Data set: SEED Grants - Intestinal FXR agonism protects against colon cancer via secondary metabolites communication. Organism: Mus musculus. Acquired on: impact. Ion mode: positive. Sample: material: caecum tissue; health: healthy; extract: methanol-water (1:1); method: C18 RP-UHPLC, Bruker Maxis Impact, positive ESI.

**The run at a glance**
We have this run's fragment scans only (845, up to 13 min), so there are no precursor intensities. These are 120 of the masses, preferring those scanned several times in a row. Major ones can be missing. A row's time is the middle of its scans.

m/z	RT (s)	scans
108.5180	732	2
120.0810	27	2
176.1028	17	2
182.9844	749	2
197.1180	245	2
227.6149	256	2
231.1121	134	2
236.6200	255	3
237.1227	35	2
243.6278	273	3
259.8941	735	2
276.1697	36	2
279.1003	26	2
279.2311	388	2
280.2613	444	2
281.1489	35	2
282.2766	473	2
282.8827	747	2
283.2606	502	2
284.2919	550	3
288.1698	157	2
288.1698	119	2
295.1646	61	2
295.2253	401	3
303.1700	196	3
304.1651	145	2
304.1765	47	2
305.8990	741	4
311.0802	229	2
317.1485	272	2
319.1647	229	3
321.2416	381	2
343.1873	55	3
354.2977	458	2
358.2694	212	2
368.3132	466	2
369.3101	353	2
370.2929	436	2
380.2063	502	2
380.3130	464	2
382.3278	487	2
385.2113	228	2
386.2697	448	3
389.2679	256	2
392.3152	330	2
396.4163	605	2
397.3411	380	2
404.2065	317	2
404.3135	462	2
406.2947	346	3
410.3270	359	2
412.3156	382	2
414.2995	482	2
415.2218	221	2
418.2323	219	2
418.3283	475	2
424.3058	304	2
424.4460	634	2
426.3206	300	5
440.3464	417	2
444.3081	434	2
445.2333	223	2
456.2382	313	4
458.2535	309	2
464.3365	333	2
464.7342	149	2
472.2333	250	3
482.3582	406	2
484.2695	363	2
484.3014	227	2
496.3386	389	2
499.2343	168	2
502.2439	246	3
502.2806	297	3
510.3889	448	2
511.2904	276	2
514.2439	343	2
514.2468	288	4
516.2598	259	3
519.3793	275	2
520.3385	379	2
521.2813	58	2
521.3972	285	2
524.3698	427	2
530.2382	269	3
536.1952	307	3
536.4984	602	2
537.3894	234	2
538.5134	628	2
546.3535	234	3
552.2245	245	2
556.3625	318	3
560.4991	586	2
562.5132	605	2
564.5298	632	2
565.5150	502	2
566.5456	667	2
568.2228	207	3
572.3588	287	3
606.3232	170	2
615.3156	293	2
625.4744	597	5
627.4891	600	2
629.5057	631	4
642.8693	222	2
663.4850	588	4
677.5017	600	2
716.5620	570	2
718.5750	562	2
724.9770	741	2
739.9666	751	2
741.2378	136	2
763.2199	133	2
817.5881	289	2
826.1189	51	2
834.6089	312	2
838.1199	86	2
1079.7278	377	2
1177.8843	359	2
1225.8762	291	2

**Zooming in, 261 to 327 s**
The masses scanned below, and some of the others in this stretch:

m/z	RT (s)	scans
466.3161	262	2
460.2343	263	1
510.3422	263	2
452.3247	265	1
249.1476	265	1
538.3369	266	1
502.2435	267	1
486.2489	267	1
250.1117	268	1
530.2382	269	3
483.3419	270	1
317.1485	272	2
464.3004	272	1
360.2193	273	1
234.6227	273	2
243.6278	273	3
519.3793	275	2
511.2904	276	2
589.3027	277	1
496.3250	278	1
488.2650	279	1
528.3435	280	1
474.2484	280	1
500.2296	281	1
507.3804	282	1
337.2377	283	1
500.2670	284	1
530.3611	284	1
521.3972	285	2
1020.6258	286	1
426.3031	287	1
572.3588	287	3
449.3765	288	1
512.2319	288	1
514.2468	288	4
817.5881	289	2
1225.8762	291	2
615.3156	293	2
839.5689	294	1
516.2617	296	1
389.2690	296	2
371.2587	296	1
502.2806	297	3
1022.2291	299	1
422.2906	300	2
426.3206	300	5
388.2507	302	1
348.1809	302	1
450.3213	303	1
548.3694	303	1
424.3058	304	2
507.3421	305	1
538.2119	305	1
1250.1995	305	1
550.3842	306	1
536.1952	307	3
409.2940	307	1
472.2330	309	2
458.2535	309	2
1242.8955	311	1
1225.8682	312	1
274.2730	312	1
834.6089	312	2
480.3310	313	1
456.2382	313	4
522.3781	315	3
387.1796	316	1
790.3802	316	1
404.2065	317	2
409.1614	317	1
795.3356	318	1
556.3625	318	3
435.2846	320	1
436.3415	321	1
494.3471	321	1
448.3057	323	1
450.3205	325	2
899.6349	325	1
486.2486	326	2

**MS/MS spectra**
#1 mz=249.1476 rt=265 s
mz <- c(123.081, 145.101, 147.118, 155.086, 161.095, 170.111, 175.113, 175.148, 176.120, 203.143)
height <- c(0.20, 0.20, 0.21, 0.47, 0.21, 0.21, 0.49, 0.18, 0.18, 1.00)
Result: Likely formula C15H20O3 ([M+H]+, ion C15H21O3+). Estimated probability 0.92.
Ranked candidates for C15H20O3 [M+H]+:
  CC1=C2CC(=O)C(C)=C2CC(C(C)C(=O)O)CC1 (0.06)
  CC1=CC(=O)C2C(C)CCC3C(C)C(=O)OC3C12 (0.04)
  CC1CCC2C(C)C(=O)OC2C2C1=CC(=O)C2C (0.03)
  1,2-Dihydro-alpha-santonin, CC1=C2C3OC(=O)C(C)C3CCC2(C)CCC1=O (0.03)
  none of these (0.84)
Fragment ions:
  123.081 C8H11O+
  145.101 C11H13+
  155.086 C12H11+
  161.095 C11H13O+ (loss of C4H8O2)
  175.113 C12H15O+ (loss of C3H6O2)
  175.148 C13H19+ (loss of C2H2O3)
  203.143 C14H19O+ (loss of CH2O2)

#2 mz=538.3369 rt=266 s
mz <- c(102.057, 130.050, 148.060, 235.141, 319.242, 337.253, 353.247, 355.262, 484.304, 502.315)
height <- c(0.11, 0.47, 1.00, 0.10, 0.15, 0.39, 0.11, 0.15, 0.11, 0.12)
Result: Likely formula C29H47NO8 ([M+H]+, ion C29H48NO8+). Estimated probability 0.96. Class: Steroids and steroid derivatives.
Fragment ions:
  130.050 C5H8NO3+
  148.060 C5H10NO4+
  355.262 C24H35O2+
  484.304 C29H42NO5+ (loss of 3 H2O)
  502.315 C29H44NO6+ (loss of 2 H2O)

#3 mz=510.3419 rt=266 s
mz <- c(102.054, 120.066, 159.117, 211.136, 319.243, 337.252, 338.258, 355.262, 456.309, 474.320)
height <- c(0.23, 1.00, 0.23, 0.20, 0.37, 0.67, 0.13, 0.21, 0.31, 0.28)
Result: Likely formula C28H47NO7 ([M+H]+, ion C28H48NO7+). Estimated probability 0.88. Class: Steroids and steroid derivatives.
Ranked candidates for C28H47NO7 [M+H]+:
  Thr-bMCA, CC(O)C(NC(=O)CCC(C)C1CCC2C3C(O)C(O)C4CC(O)CCC4(C)C3CCC12C)C(=O)O (in silico) (0.04)
  Thr-CA, CC(O)C(NC(=O)CCC(C)C1CCC2C3C(O)CC4CC(O)CCC4(C)C3CC(O)C12C)C(=O)O (0.03)
  CC(CCC(=O)NC(CCO)C(=O)O)C1CCC2C3C(O)C(O)C4CC(O)CCC4(C)C3CCC12C (in silico) (0.03)
  none of these (0.90)
Fragment ions:
  102.054 C4H8NO2+
  120.066 C4H10NO3+
  159.117 C12H15+
  456.309 C28H42NO4+ (loss of 3 H2O)
  474.320 C28H44NO5+ (loss of 2 H2O)

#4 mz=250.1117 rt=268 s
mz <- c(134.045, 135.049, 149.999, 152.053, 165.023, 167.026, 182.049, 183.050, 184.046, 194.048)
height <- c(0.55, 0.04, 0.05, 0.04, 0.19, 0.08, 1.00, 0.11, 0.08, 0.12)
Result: Likely formula C11H15N5S ([M+H]+, ion C11H16N5S+). Estimated probability 0.97. Class: Imidazopyrimidines.
Ranked candidates for C11H15N5S [M+H]+:
  N-(3-methylbut-2-enyl)-2-methylsulfanyl-7H-purin-6-amine, CSc1nc(NCC=C(C)C)c2[nH]cnc2n1 (0.34)
  none of these (0.66)
Fragment ions:
  134.045 C5H4N5+
  152.053 C8H10NS+ (loss of C3H6N4)
  165.023 C6H5N4S+ (loss of C5H11N)
  182.049 C6H8N5S+ (loss of C5H8)
  194.048 C7H8N5S+ (loss of C4H8)

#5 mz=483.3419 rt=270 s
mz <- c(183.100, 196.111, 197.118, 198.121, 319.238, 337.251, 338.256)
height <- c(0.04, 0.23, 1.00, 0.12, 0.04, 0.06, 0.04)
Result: Tentative composition C26H47N2O6+. This ion alone may not settle the call. Estimated probability 0.86.
Fragment ions:
  183.100 C10H15O3+
  196.111 C14H14N+
  197.118 C11H17O3+

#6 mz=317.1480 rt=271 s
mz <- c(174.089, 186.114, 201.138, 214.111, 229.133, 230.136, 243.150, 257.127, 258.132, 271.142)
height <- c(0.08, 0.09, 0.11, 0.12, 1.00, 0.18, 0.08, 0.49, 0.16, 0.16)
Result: Likely formula C17H20N2O4 ([M+H]+, ion C17H21N2O4+). Estimated probability 0.95.
Fragment ions:
  201.138 C13H17N2+
  229.133 C14H17N2O+ (loss of C3H4O3)
  243.150 C15H19N2O+ (loss of C2H2O3)
  257.127 C15H17N2O2+ (loss of C2H4O2)
  271.142 C16H19N2O2+ (loss of CH2O2)

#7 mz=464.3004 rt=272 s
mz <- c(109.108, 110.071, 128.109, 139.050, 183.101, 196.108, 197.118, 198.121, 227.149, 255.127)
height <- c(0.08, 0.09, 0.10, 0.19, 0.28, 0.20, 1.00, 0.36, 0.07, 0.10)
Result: Ion formula C26H42NO6+; adduct and structure open. Estimated probability 0.96. Class: Steroids and steroid derivatives. A better scan would help confirm this.
Ranked candidates for C26H41NO6 [M+H]+:
  CC(CCC(=O)N=CC(=O)O)C1CCC2C3C(O)C(O)C4CC(O)CCC4(C)C3CCC12C (0.17)
  none of these (0.83)
Fragment ions:
  183.101 C10H15O3+
  197.118 C11H17O3+

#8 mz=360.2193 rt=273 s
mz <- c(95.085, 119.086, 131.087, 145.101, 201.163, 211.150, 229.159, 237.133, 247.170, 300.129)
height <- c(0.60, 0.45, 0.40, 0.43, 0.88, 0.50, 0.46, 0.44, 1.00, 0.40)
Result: Fragments with one fitting formula: 119.086 C9H11+.

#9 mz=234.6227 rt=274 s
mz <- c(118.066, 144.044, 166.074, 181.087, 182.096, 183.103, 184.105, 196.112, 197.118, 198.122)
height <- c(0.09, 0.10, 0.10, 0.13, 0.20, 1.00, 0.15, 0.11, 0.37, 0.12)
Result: No confident match or formula.

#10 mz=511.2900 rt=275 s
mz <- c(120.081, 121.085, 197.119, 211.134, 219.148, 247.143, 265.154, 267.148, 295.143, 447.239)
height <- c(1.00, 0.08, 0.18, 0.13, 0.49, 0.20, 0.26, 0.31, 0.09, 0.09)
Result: Likely formula C28H38N4O5 ([M+H]+, ion C28H39N4O5+). Estimated probability 0.94. Class: Polypeptides.
Ranked candidates for C28H38N4O5 [M+H]+:
  CC(C)C(N)C(=O)NC(Cc1ccccc1)C(=O)NC(Cc1ccccc1)C(=O)NC(C(=O)O)C(C)C (in silico) (0.20)
  Bilaid A, CC(C)C(NC(=O)C(N)Cc1ccccc1)C(=O)NC(C(=O)NC(Cc1ccccc1)C(=O)O)C(C)C (0.05)
  none of these (0.75)
Fragment ions:
  120.081 C8H10N+
  211.134 C12H19O3+
  219.148 C13H19N2O+
  247.143 C14H19N2O2+
  265.154 C14H21N2O3+
  267.148 C17H19N2O+
  295.143 C18H19N2O2+
  447.239 C26H31N4O3+

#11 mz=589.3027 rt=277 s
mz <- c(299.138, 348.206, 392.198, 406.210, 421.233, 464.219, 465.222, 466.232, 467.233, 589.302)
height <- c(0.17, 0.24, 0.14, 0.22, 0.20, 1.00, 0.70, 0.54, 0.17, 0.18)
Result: Likely formula C33H40N4O6 ([M+H]+, ion C33H41N4O6+). Estimated probability 0.85. Class: Tetrapyrroles and derivatives.
Ranked candidates for C33H40N4O6 [M+H]+:
  CC=C1C(=CC2=NC(=Cc3[nH]c(CC4NC(=O)C(CC)=C4C)c(C)c3CCC(=O)O)C(CCC(=O)O)=C2C)NC(=O)C1C (in silico) (0.13)
  none of these (0.87)
Fragment ions:
  299.138 C17H19N2O3+
  348.206 C22H26N3O+
  406.210 C24H28N3O3+
  465.222 C28H33O6+
  589.302 C33H41N4O6+ (precursor)

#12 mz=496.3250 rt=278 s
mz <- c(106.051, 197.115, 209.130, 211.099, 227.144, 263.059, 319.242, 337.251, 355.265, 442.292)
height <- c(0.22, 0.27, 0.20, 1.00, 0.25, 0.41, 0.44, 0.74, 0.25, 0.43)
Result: Likely Ser-CA, CC(CCC(=O)NC(CO)C(=O)O)C1CCC2C3C(O)CC4CC(O)CCC4(C)C3CC(O)C12C or a close isomer (C27H45NO7, [M+H]+). Estimated probability 0.84. Class: Steroids and steroid derivatives.
Ranked candidates for C27H45NO7 [M+H]+:
  Ser-CA, CC(CCC(=O)NC(CO)C(=O)O)C1CCC2C3C(O)CC4CC(O)CCC4(C)C3CC(O)C12C (0.10)
  none of these (0.90)
Fragment ions:
  106.051 C3H8NO3+
  197.115 C11H17O3+
  209.130 C16H17+
  227.144 C16H19O+
  319.242 C24H31+
  337.251 C24H33O+
  355.265 C24H35O2+
  442.292 C27H40NO4+ (loss of 3 H2O)

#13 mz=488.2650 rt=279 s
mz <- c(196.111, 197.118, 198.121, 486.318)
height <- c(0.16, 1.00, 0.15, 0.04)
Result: Tentative composition C27H38NO7+. A better scan would help confirm this. Estimated probability 0.78.
Fragment ions:
  196.111 C14H14N+
  197.118 C11H17O3+

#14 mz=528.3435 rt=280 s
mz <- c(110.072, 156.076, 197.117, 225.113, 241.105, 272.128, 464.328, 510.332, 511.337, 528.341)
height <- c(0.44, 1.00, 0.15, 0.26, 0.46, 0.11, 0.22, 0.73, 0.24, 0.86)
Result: Ion formula C30H46N3O5+; adduct and structure open. Estimated probability 0.97. Class: Steroids and steroid derivatives.
Ranked candidates:
  His-CA, CC(CCC(=O)NC(Cc1cnc[nH]1)C(=O)O)C1CCC2C3C(O)CC4CC(O)CCC4(C)C3CC(O)C12C as [M+H-H2O]+ (0.06)
  CC(CCC(=O)NC(Cc1cnc[nH]1)C(=O)O)C1CCC2C3C(O)CC4CC(=O)CCC4(C)C3CCC12C as [M+H]+ (in silico) (0.04)
  CC(CCC(=O)NC(Cc1c[nH]cn1)C(=O)O)C1CCC2C3CCC4CC(=O)CCC4(C)C3CC(O)C12C as [M+H]+ (in silico) (0.03)
  none of these (0.87)
Fragment ions:
  156.076 C6H10N3O2+
  197.117 C11H17O3+
  225.113 C12H17O4+
  241.105 C12H17O5+
  272.128 C16H18NO3+
  464.328 C29H42N3O2+ (loss of CH2O2 + H2O)
  510.332 C30H44N3O4+ (loss of H2O)
  528.341 C30H46N3O5+ (precursor)

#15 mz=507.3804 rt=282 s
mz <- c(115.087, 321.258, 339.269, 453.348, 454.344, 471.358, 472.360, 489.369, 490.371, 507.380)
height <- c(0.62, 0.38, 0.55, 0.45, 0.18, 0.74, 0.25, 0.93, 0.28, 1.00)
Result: Likely formula C29H50N2O5 ([M+H]+, ion C29H51N2O5+). Estimated probability 0.97. Class: Steroids and steroid derivatives.
Ranked candidates for C29H50N2O5 [M+H]+:
  CC(CCC(=O)NC(CCCN)C(=O)O)C1CCC2C3C(O)CC4CCCCC4(C)C3CC(O)C12C (in silico) (0.05)
  Ornithine-DCA, CC(CCC(=O)NC(CCCN)C(=O)O)C1CCC2C3CCC4CC(O)CCC4(C)C3CC(O)C12C (in silico) (0.05)
  CC(CCC(=O)NCCCC(N)C(=O)O)C1CCC2C3CCC4CC(O)CCC4(C)C3CC(O)C12C (in silico) (0.03)
  none of these (0.87)
Fragment ions:
  115.087 C5H11N2O+
  453.348 C29H45N2O2+ (loss of 3 H2O)
  471.358 C29H47N2O3+ (loss of 2 H2O)
  489.369 C29H49N2O4+ (loss of H2O)
  507.380 C29H51N2O5+ (precursor)

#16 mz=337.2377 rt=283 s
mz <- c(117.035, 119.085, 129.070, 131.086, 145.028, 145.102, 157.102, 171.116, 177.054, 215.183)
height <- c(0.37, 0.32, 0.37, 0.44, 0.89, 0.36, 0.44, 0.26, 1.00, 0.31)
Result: Ion formula C20H33O4+; adduct and structure open. Estimated probability 0.96.
Ranked candidates for C20H32O4 [M+H]+:
  Prostaglandin F2-alpha 1,15-lactone, CCCCCC1C=CC2C(O)CC(O)C2CC=CCCCC(=O)O1 (0.31)
  Prostaglandin F2-alpha 1,11-lactone, CCCCCC(O)C=CC1C2CC(O)C1CC=CCCCC(=O)O2 (0.09)
  Prostaglandin F2-alpha 1,9-lactone, CCCCCC(O)C=CC1C(O)CC2OC(=O)CCCC=CCC21 (0.08)
  none of these (0.52)
Fragment ions:
  119.085 C9H11+
  129.070 C10H9+
  131.086 C10H11+
  145.028 C9H5O2+
  145.102 C11H13+
  157.102 C12H13+
  171.116 C13H15+
  177.054 C10H9O3+

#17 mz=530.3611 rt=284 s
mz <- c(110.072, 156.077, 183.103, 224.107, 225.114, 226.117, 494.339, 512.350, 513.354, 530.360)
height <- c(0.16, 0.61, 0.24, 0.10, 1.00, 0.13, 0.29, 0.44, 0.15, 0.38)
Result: Likely formula C30H47N3O5 ([M+H]+, ion C30H48N3O5+). Estimated probability 0.97. Class: Steroids and steroid derivatives.
Ranked candidates for C30H47N3O5 [M+H]+:
  CC(CCC(=O)O)C1CCC2C3C(O)CC4CC(NC(Cc5cnc[nH]5)C(=O)O)CCC4(C)C3CCC12C (0.07)
  His-CDCA, CC(CCC(=O)NC(Cc1cnc[nH]1)C(=O)O)C1CCC2C3C(O)CC4CC(O)CCC4(C)C3CCC12C (0.05)
  none of these (0.88)
Fragment ions:
  156.077 C6H10N3O2+
  224.107 C15H14NO+
  494.339 C30H44N3O3+ (loss of 2 H2O)
  512.350 C30H46N3O4+ (loss of H2O)
  530.360 C30H48N3O5+ (precursor)

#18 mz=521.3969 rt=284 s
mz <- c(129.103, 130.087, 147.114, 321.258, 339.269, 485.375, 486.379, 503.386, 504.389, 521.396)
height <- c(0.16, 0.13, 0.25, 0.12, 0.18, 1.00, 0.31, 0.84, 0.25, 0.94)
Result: Neutral formula C30H52N2O5 ([M+H]+); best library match Lys-DCA, SMILES CC(CCC(=O)NC(CCCCN)C(=O)O)C1CCC2C3CCC4CC(O)CCC4(C)C3CC(O)C12C. Alternative with the same formula: Lys-CDCA (CC(CCC(=O)NC(CCCCN)C(=O)O)C1CCC2C3C(O)CC4CC(O)CCC4(C)C3CCC12C).
Fragment ions:
  129.103 C6H13N2O+
  130.087 C6H12NO2+
  147.114 C6H15N2O2+
  485.375 C30H49N2O3+ (loss of 2 H2O)
  503.386 C30H51N2O4+ (loss of H2O)
  521.396 C30H53N2O5+ (precursor)

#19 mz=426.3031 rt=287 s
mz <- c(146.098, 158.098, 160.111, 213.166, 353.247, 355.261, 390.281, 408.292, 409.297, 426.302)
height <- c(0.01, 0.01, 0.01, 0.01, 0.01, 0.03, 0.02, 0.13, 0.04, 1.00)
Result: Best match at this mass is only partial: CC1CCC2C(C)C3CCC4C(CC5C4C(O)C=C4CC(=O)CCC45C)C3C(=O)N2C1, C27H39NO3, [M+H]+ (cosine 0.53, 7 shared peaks). Tentative formulas, best first: C24H44NO3S+ 0.72. Top candidate: [M+H]+ of C24H43NO3S. Under C24H44NO3S+: peaks explained: 408.292 C24H42NO2S+, 390.281 C24H40NOS+, 353.247 C21H37O2S+, 213.166 C13H25S+, 160.111 C11H14N+, 158.098 C8H16NS+, 146.098 C10H12N+. Mass differences fit H2O to 408.292, 2 H2O to 390.281.

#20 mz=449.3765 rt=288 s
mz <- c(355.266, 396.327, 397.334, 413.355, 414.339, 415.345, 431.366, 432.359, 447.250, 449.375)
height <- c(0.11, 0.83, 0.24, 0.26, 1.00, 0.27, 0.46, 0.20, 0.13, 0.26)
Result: Likely formula C27H48N2O3 ([M+H]+, ion C27H49N2O3+). Estimated probability 0.77. Class: Steroids and steroid derivatives.
Ranked candidates for C27H48N2O3 [M+H]+:
  CC(CCC(=O)NCCCN)C1CCC2C3CCC4CC(O)CCC4(C)C3CC(O)C12C (in silico) (0.05)
  CC(CCC(=O)NCCCN)C1CCC2C3CC(O)C4CC(O)CCC4(C)C3CCC12C (in silico) (0.05)
  none of these (0.90)
Fragment ions:
  396.327 C27H42NO+ (loss of 2 H2O + NH3)
  413.355 C27H45N2O+ (loss of 2 H2O)
  414.339 C27H44NO2+ (loss of H2O + NH3)
  431.366 C27H47N2O2+ (loss of H2O)
  449.375 C27H49N2O3+ (precursor)

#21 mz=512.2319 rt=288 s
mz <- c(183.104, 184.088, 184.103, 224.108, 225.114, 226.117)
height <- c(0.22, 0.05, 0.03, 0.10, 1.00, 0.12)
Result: Tentative formulas, best first: C21H38NO13+ 0.33.

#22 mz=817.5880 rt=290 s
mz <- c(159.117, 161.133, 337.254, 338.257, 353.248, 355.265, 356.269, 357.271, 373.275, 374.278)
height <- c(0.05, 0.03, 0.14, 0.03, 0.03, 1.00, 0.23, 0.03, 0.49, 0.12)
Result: Tentative composition C48H81O10+. A better scan would help confirm this. Estimated probability 0.88.
Fragment ions:
  159.117 C12H15+
  355.265 C24H35O2+
  373.275 C24H37O3+

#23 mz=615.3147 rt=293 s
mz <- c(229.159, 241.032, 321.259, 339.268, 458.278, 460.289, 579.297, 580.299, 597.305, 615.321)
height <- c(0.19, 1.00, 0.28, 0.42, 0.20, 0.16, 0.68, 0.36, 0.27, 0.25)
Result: Likely formula C30H50N2O7S2 ([M+H]+, ion C30H51N2O7S2+). Estimated probability 0.90. Class: Steroids and steroid derivatives.
Ranked candidates for C30H50N2O7S2 [M+H]+:
  CC(CCC(=O)NC(CSSCC(N)C(=O)O)C(=O)O)C1CCC2C3CCC4CC(O)CCC4(C)C3CC(O)C12C (in silico) (0.23)
  none of these (0.77)
Fragment ions:
  597.305 C30H49N2O6S2+ (loss of H2O)

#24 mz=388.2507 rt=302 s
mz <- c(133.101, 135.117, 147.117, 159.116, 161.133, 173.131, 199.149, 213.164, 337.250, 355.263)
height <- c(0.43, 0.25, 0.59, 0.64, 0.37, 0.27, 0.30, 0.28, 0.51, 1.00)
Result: Fragments with one fitting formula: 161.133 C12H17+, 147.117 C11H15+, 135.117 C10H15+, 133.101 C10H13+.

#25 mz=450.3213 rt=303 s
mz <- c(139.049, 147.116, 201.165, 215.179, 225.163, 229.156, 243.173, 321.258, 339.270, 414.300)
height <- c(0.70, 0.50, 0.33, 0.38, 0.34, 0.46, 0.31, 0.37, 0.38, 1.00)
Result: Likely glycodeoxycholic acid, CC(CCC(=O)NCC(=O)O)C1CCC2C3CCC4CC(O)CCC4(C)C3CC(O)C12C or a close isomer (C26H43NO5, [M+H]+). Estimated probability 0.84. Class: Steroids and steroid derivatives.
Ranked candidates for C26H43NO5 [M+H]+:
  glycodeoxycholic acid, CC(CCC(=O)NCC(=O)O)C1CCC2C3CCC4CC(O)CCC4(C)C3CC(O)C12C (0.19)
  CC(CCC(=O)NCC(=O)O)C1CCC2C3C(O)CC4CCCCC4(C)C3CC(O)C12C (in silico) (0.07)
  none of these (0.74)
Fragment ions:
  147.116 C11H15+
  201.165 C15H21+
  215.179 C16H23+
  225.163 C17H21+
  229.156 C16H21O+
  243.173 C17H23O+
  321.258 C24H33+
  339.270 C24H35O+
  414.300 C26H40NO3+ (loss of 2 H2O)

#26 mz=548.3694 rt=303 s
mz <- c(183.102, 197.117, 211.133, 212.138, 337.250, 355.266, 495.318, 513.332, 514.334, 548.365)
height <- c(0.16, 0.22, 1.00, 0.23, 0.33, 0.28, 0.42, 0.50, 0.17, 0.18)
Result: Tentative composition C30H50N3O6+. Estimated probability 0.82. Class: Steroids and steroid derivatives.
Fragment ions:
  183.102 C10H15O3+
  197.117 C11H17O3+
  211.133 C12H19O3+
  495.318 C30H43N2O4+ (loss of 2 H2O + NH3)
  513.332 C30H45N2O5+ (loss of H2O + NH3)
  548.365 C30H50N3O6+ (precursor)

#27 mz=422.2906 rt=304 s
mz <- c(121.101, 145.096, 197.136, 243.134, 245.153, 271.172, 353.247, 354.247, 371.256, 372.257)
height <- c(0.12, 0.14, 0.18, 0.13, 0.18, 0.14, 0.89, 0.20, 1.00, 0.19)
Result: Ion formula C24H40NO5+; adduct and structure open. A better scan would help confirm this.

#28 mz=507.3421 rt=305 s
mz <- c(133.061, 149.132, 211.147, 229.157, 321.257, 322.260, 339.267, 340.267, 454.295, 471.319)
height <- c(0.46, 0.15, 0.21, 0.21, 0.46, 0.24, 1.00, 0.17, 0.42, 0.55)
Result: Level 3: C28H46N2O6 | [M+H]+ | Asn-DCA or isomer | C(=O)(O)C(CC(N)=O)NC(=O)CCC(C)C1CCC2C3CCC4CC(O)CCC4(C)C3CC(O)C12C.
Fragment ions:
  133.061 C4H9N2O3+
  149.132 C11H17+
  211.147 C16H19+
  229.157 C16H21O+
  322.260 C16H36NO5+
  339.267 C24H35O+
  454.295 C28H40NO4+ (loss of 2 H2O + NH3)
  471.319 C28H43N2O4+ (loss of 2 H2O)

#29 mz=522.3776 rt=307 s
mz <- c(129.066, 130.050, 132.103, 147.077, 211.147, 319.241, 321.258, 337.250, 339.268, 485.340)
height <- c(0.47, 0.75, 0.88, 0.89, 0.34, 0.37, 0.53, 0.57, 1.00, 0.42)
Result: Ion formula C30H52NO6+; adduct and structure open. A better scan would help confirm this. Much of the strong signal is not assigned to this ion.

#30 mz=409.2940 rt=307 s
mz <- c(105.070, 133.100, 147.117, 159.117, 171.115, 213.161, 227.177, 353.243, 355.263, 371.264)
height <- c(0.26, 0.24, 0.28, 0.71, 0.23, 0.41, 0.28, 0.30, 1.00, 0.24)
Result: Likely Muricholic acid, CC(CCC(=O)O)C1CCC2C3C(O)C(O)C4CC(O)CCC4(C)C3CCC12C or a close isomer (C24H40O5, [M+H]+). Estimated probability 0.83. Class: Steroids and steroid derivatives.
Ranked candidates for C24H40O5 [M+H]+:
  Muricholic acid, CC(CCC(=O)O)C1CCC2C3C(O)C(O)C4CC(O)CCC4(C)C3CCC12C (0.20)
  cholic acid, CC(CCC(=O)O)C1CCC2C3C(O)CC4CC(O)CCC4(C)C3CC(O)C12C (0.10)
  3alpha,11beta,12beta-Trihydroxy-5beta-cholan-24-oic Acid, CC(CCC(=O)O)C1CCC2C3CCC4CC(O)CCC4(C)C3C(O)C(O)C12C (0.08)
  3a,4b,12a-Trihydroxy-5b-cholanoic acid, CC(CCC(=O)O)C1CCC2C3CCC4C(O)C(O)CCC4(C)C3CC(O)C12C (0.06)
  6a,12a-Dihydroxylithocholic acid, CC(CCC(=O)O)C1CCC2C3CC(O)C4CC(O)CCC4(C)C3CC(O)C12C (0.06)
  none of these (0.50)
Fragment ions:
  105.070 C8H9+
  133.100 C10H13+
  147.117 C11H15+
  159.117 C12H15+
  171.115 C13H15+
  355.263 C24H35O2+ (loss of 3 H2O)

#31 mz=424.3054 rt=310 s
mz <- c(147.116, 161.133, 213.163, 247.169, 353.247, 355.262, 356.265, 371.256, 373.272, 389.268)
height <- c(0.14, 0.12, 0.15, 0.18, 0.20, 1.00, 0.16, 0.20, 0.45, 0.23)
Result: Tentative composition C24H42NO5+.

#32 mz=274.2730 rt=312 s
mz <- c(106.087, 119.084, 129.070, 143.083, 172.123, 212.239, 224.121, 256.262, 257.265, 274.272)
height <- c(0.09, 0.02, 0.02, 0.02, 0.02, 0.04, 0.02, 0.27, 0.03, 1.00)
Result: Likely formula C16H35NO2 ([M+H]+, ion C16H36NO2+). Estimated probability 0.75.
Ranked candidates:
  Palmitic acid, CCCCCCCCCCCCCCCC(=O)O as [M+NH4]+ (0.11)
  Lauryldiethanolamine, CCCCCCCCCCCCN(CCO)CCO as [M+H]+ (0.05)
  none of these (0.84)
Fragment ions:
  106.087 C4H12NO2+
  212.239 C14H30N+ (loss of C2H6O2)
  256.262 C16H34NO+ (loss of H2O)
  274.272 C16H36NO2+ (precursor)

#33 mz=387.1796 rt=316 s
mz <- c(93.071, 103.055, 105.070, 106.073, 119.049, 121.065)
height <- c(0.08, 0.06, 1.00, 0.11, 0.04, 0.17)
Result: Tentatively Cc1ccc(C2OC3COC(c4ccc(C)cc4)OC3C(C(O)CO)O2)cc1 (C22H26O6, [M+H]+). Estimated probability 0.51.
Ranked candidates for C22H26O6 [M+H]+:
  Cc1ccc(C2OC3COC(c4ccc(C)cc4)OC3C(C(O)CO)O2)cc1 (0.51)
  Cc1ccc(C2OCC(C3OC(c4ccc(C)cc4)OC3C(O)CO)O2)cc1 (0.05)
  Cc1ccc(C2OCC(C(O)C(O)C3COC(c4ccc(C)cc4)O3)O2)cc1 (0.04)
  none of these (0.40)
Fragment ions:
  93.071 C7H9+
  103.055 C8H7+
  105.070 C8H9+
  119.049 C8H7O+
  121.065 C8H9O+

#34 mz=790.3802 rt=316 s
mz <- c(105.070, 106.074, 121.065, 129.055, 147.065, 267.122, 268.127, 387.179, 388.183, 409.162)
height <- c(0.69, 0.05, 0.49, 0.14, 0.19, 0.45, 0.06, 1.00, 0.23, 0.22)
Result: Appears at about the same time as scan 33, and the two masses fit one molecule, C22H26O6, as [M+H]+ there and [2M+NH4]+ here. So this ion is probably C44H56NO12+.
Fragment ions:
  105.070 C8H9+
  121.065 C8H9O+
  129.055 C6H9O3+
  147.065 C6H11O4+
  267.122 C14H19O5+
  387.179 C22H27O6+
  409.162 C24H25O6+

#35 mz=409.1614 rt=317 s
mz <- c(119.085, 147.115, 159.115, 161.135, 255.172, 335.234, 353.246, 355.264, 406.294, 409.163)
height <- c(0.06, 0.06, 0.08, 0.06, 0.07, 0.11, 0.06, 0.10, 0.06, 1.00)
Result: Comes out with scan 33, and together they fit one molecule, C22H26O6, as [M+H]+ there and [M+Na]+ here. That would make the ion C22H26NaO6+.

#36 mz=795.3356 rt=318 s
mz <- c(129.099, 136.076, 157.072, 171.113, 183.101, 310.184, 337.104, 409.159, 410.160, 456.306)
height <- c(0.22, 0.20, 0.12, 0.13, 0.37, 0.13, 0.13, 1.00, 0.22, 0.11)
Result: Elutes with scan 33, and together they fit one molecule, C22H26O6, as [M+H]+ there and [2M+Na]+ here. That would make the ion C44H52NaO12+.
Fragment ions:
  183.101 C10H15O3+

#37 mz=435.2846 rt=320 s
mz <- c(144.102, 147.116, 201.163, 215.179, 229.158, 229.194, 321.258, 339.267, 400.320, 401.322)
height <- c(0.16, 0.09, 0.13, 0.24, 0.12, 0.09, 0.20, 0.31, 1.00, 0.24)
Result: Tentative composition C24H39N2O5+. A better scan would help confirm this. Much of the strong signal is not assigned to this ion.

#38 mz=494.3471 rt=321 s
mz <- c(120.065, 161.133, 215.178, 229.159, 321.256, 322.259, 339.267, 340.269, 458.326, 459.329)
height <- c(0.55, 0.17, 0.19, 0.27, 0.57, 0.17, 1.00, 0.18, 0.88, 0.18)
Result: Thr-DCA, C28H47NO6, [M+H]+, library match (level 2). SMILES CC(O)C(NC(=O)CCC(C)C1CCC2C3CCC4CC(O)CCC4(C)C3CC(O)C12C)C(=O)O The isomer Thr-HDCA (CC(O)C(NC(=O)CCC(C)C1CCC2C3CC(O)C4CC(O)CCC4(C)C3CCC12C)C(=O)O) fits about as well.
Fragment ions:
  120.065 C4H10NO3+
  161.133 C12H17+
  215.178 C16H23+
  229.159 C16H21O+
  458.326 C28H44NO4+ (loss of 2 H2O)

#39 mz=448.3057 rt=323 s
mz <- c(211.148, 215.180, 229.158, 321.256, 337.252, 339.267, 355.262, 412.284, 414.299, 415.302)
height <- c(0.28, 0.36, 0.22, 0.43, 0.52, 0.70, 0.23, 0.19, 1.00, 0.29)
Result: Ion formula C26H42NO5+; adduct and structure open. Estimated probability 0.99. Class: Steroids and steroid derivatives.
Fragment ions:
  211.148 C16H19+
  215.180 C16H23+
  229.158 C16H21O+
  321.256 C24H33+
  337.252 C24H33O+
  339.267 C24H35O+
  355.262 C24H35O2+ (loss of C2H7NO3)
  412.284 C26H38NO3+ (loss of 2 H2O)

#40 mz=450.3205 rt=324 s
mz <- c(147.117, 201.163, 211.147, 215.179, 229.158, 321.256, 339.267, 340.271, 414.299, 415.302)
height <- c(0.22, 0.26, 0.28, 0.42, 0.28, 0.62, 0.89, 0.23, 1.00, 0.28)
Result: Likely Glycoursodeoxycholic acid, CC(CCC(=O)NCC(=O)O)C1CCC2C3C(O)CC4CC(O)CCC4(C)C3CCC12C (C26H43NO5, [M+H]+). Estimated probability 0.82. Class: Steroids and steroid derivatives.
Ranked candidates for C26H43NO5 [M+H]+:
  Glycoursodeoxycholic acid, CC(CCC(=O)NCC(=O)O)C1CCC2C3C(O)CC4CC(O)CCC4(C)C3CCC12C (0.82)
  glycodeoxycholic acid, CC(CCC(=O)NCC(=O)O)C1CCC2C3CCC4CC(O)CCC4(C)C3CC(O)C12C (0.03)
  none of these (0.15)
Fragment ions:
  147.117 C11H15+
  201.163 C15H21+
  211.147 C16H19+
  215.179 C16H23+
  229.158 C16H21O+
  321.256 C24H33+
  339.267 C24H35O+
  414.299 C26H40NO3+ (loss of 2 H2O)

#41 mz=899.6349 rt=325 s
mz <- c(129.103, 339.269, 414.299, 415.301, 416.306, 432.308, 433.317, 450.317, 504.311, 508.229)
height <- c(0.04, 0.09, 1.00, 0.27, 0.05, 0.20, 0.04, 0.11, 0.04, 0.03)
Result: Appears at about the same time as scan 40, and the two masses fit one molecule, C26H43NO5, as [M+H]+ there and [2M+H]+ here. So this ion is probably C52H87N2O10+.
Fragment ions:
  129.103 C6H13N2O+
  339.269 C24H35O+
  414.299 C26H40NO3+
  432.308 C26H42NO4+
  504.311 C25H46NO9+

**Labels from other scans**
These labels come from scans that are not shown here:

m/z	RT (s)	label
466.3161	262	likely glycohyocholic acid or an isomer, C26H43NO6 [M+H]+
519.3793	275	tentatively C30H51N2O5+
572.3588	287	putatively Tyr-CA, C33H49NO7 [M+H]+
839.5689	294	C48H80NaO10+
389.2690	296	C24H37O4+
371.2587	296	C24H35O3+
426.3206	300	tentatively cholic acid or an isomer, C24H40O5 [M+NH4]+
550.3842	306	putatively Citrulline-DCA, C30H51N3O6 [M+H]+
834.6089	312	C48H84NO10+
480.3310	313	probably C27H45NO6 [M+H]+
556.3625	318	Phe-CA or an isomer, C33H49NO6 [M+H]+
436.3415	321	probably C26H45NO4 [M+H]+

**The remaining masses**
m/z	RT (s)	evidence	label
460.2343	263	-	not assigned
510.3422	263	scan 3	probably C28H47NO7 [M+H]+
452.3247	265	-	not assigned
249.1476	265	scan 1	probably C15H20O3 [M+H]+
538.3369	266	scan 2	probably C29H47NO8 [M+H]+
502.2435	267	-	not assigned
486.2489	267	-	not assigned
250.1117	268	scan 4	probably C11H15N5S [M+H]+
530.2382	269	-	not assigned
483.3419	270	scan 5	tentatively C26H47N2O6+
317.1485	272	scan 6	probably C17H20N2O4 [M+H]+
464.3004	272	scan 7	probably C26H42NO6+
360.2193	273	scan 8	not assigned
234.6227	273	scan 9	not assigned
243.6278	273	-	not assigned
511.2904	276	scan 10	probably C28H38N4O5 [M+H]+
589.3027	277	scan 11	probably C33H40N4O6 [M+H]+
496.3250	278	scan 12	likely Ser-CA or an isomer, C27H45NO7 [M+H]+
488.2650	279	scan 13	tentatively C27H38NO7+
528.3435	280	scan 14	C30H46N3O5+
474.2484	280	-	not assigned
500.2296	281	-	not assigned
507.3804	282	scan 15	probably C29H50N2O5 [M+H]+
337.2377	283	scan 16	C20H33O4+
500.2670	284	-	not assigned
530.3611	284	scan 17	probably C30H47N3O5 [M+H]+
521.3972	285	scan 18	putatively Lys-DCA or an isomer, C30H52N2O5 [M+H]+
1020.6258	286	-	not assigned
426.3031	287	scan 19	not assigned
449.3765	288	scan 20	probably C27H48N2O3 [M+H]+
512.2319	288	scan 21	not assigned
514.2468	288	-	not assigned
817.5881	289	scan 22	tentatively C48H81O10+
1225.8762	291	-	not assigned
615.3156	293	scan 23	probably C30H50N2O7S2 [M+H]+
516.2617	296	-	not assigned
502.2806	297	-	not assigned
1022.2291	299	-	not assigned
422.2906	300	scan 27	probably C24H40NO5+
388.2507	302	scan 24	not assigned
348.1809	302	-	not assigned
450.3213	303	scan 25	likely glycodeoxycholic acid or an isomer, C26H43NO5 [M+H]+
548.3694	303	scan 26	tentatively C30H50N3O6+
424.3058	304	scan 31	tentatively C24H42NO5+
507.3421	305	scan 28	tentatively Asn-DCA or an isomer, C28H46N2O6 [M+H]+
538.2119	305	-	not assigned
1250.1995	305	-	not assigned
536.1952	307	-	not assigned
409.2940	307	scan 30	likely Muricholic acid or an isomer, C24H40O5 [M+H]+
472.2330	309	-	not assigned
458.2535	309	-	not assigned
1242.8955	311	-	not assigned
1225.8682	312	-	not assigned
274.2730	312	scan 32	probably C16H35NO2 [M+H]+
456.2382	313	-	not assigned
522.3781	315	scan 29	probably C30H52NO6+ (the spectrum may be mixed)
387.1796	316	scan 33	tentatively Cc1ccc(C2OC3COC(c4ccc(C)cc4)OC3C(C(O)CO)O2)cc1, C22H26O6 [M+H]+
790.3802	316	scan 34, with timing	probably [2M+NH4]+ of the molecule that gives 387.1796 (C22H26O6)
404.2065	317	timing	probably [M+NH4]+ of the molecule that gives 387.1796 (C22H26O6)
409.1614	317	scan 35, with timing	probably [M+Na]+ of the molecule that gives 387.1796 (C22H26O6)
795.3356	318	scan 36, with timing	probably [2M+Na]+ of the molecule that gives 387.1796 (C22H26O6)
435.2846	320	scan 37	tentatively C24H39N2O5+ (the spectrum may be mixed)
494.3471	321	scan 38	putatively Thr-DCA or an isomer, C28H47NO6 [M+H]+
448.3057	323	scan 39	C26H42NO5+
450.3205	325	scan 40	likely Glycoursodeoxycholic acid, C26H43NO5 [M+H]+
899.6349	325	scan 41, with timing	probably [2M+H]+ of the molecule that gives 450.3205 (likely Glycoursodeoxycholic acid)
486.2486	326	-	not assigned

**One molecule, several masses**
- At 316 s, 5 masses probably come from one molecule, tentatively Cc1ccc(C2OC3COC(c4ccc(C)cc4)OC3C(C(O)CO)O2)cc1 (C22H26O6): 387.1796 [M+H]+, 409.1614 [M+Na]+, 404.2065 [M+NH4]+, 795.3356 [2M+Na]+ and 790.3802 [2M+NH4]+.
- At 325 s, 2 masses probably come from one molecule, likely Glycoursodeoxycholic acid (C26H43NO5): 450.3205 [M+H]+ and 899.6349 [2M+H]+.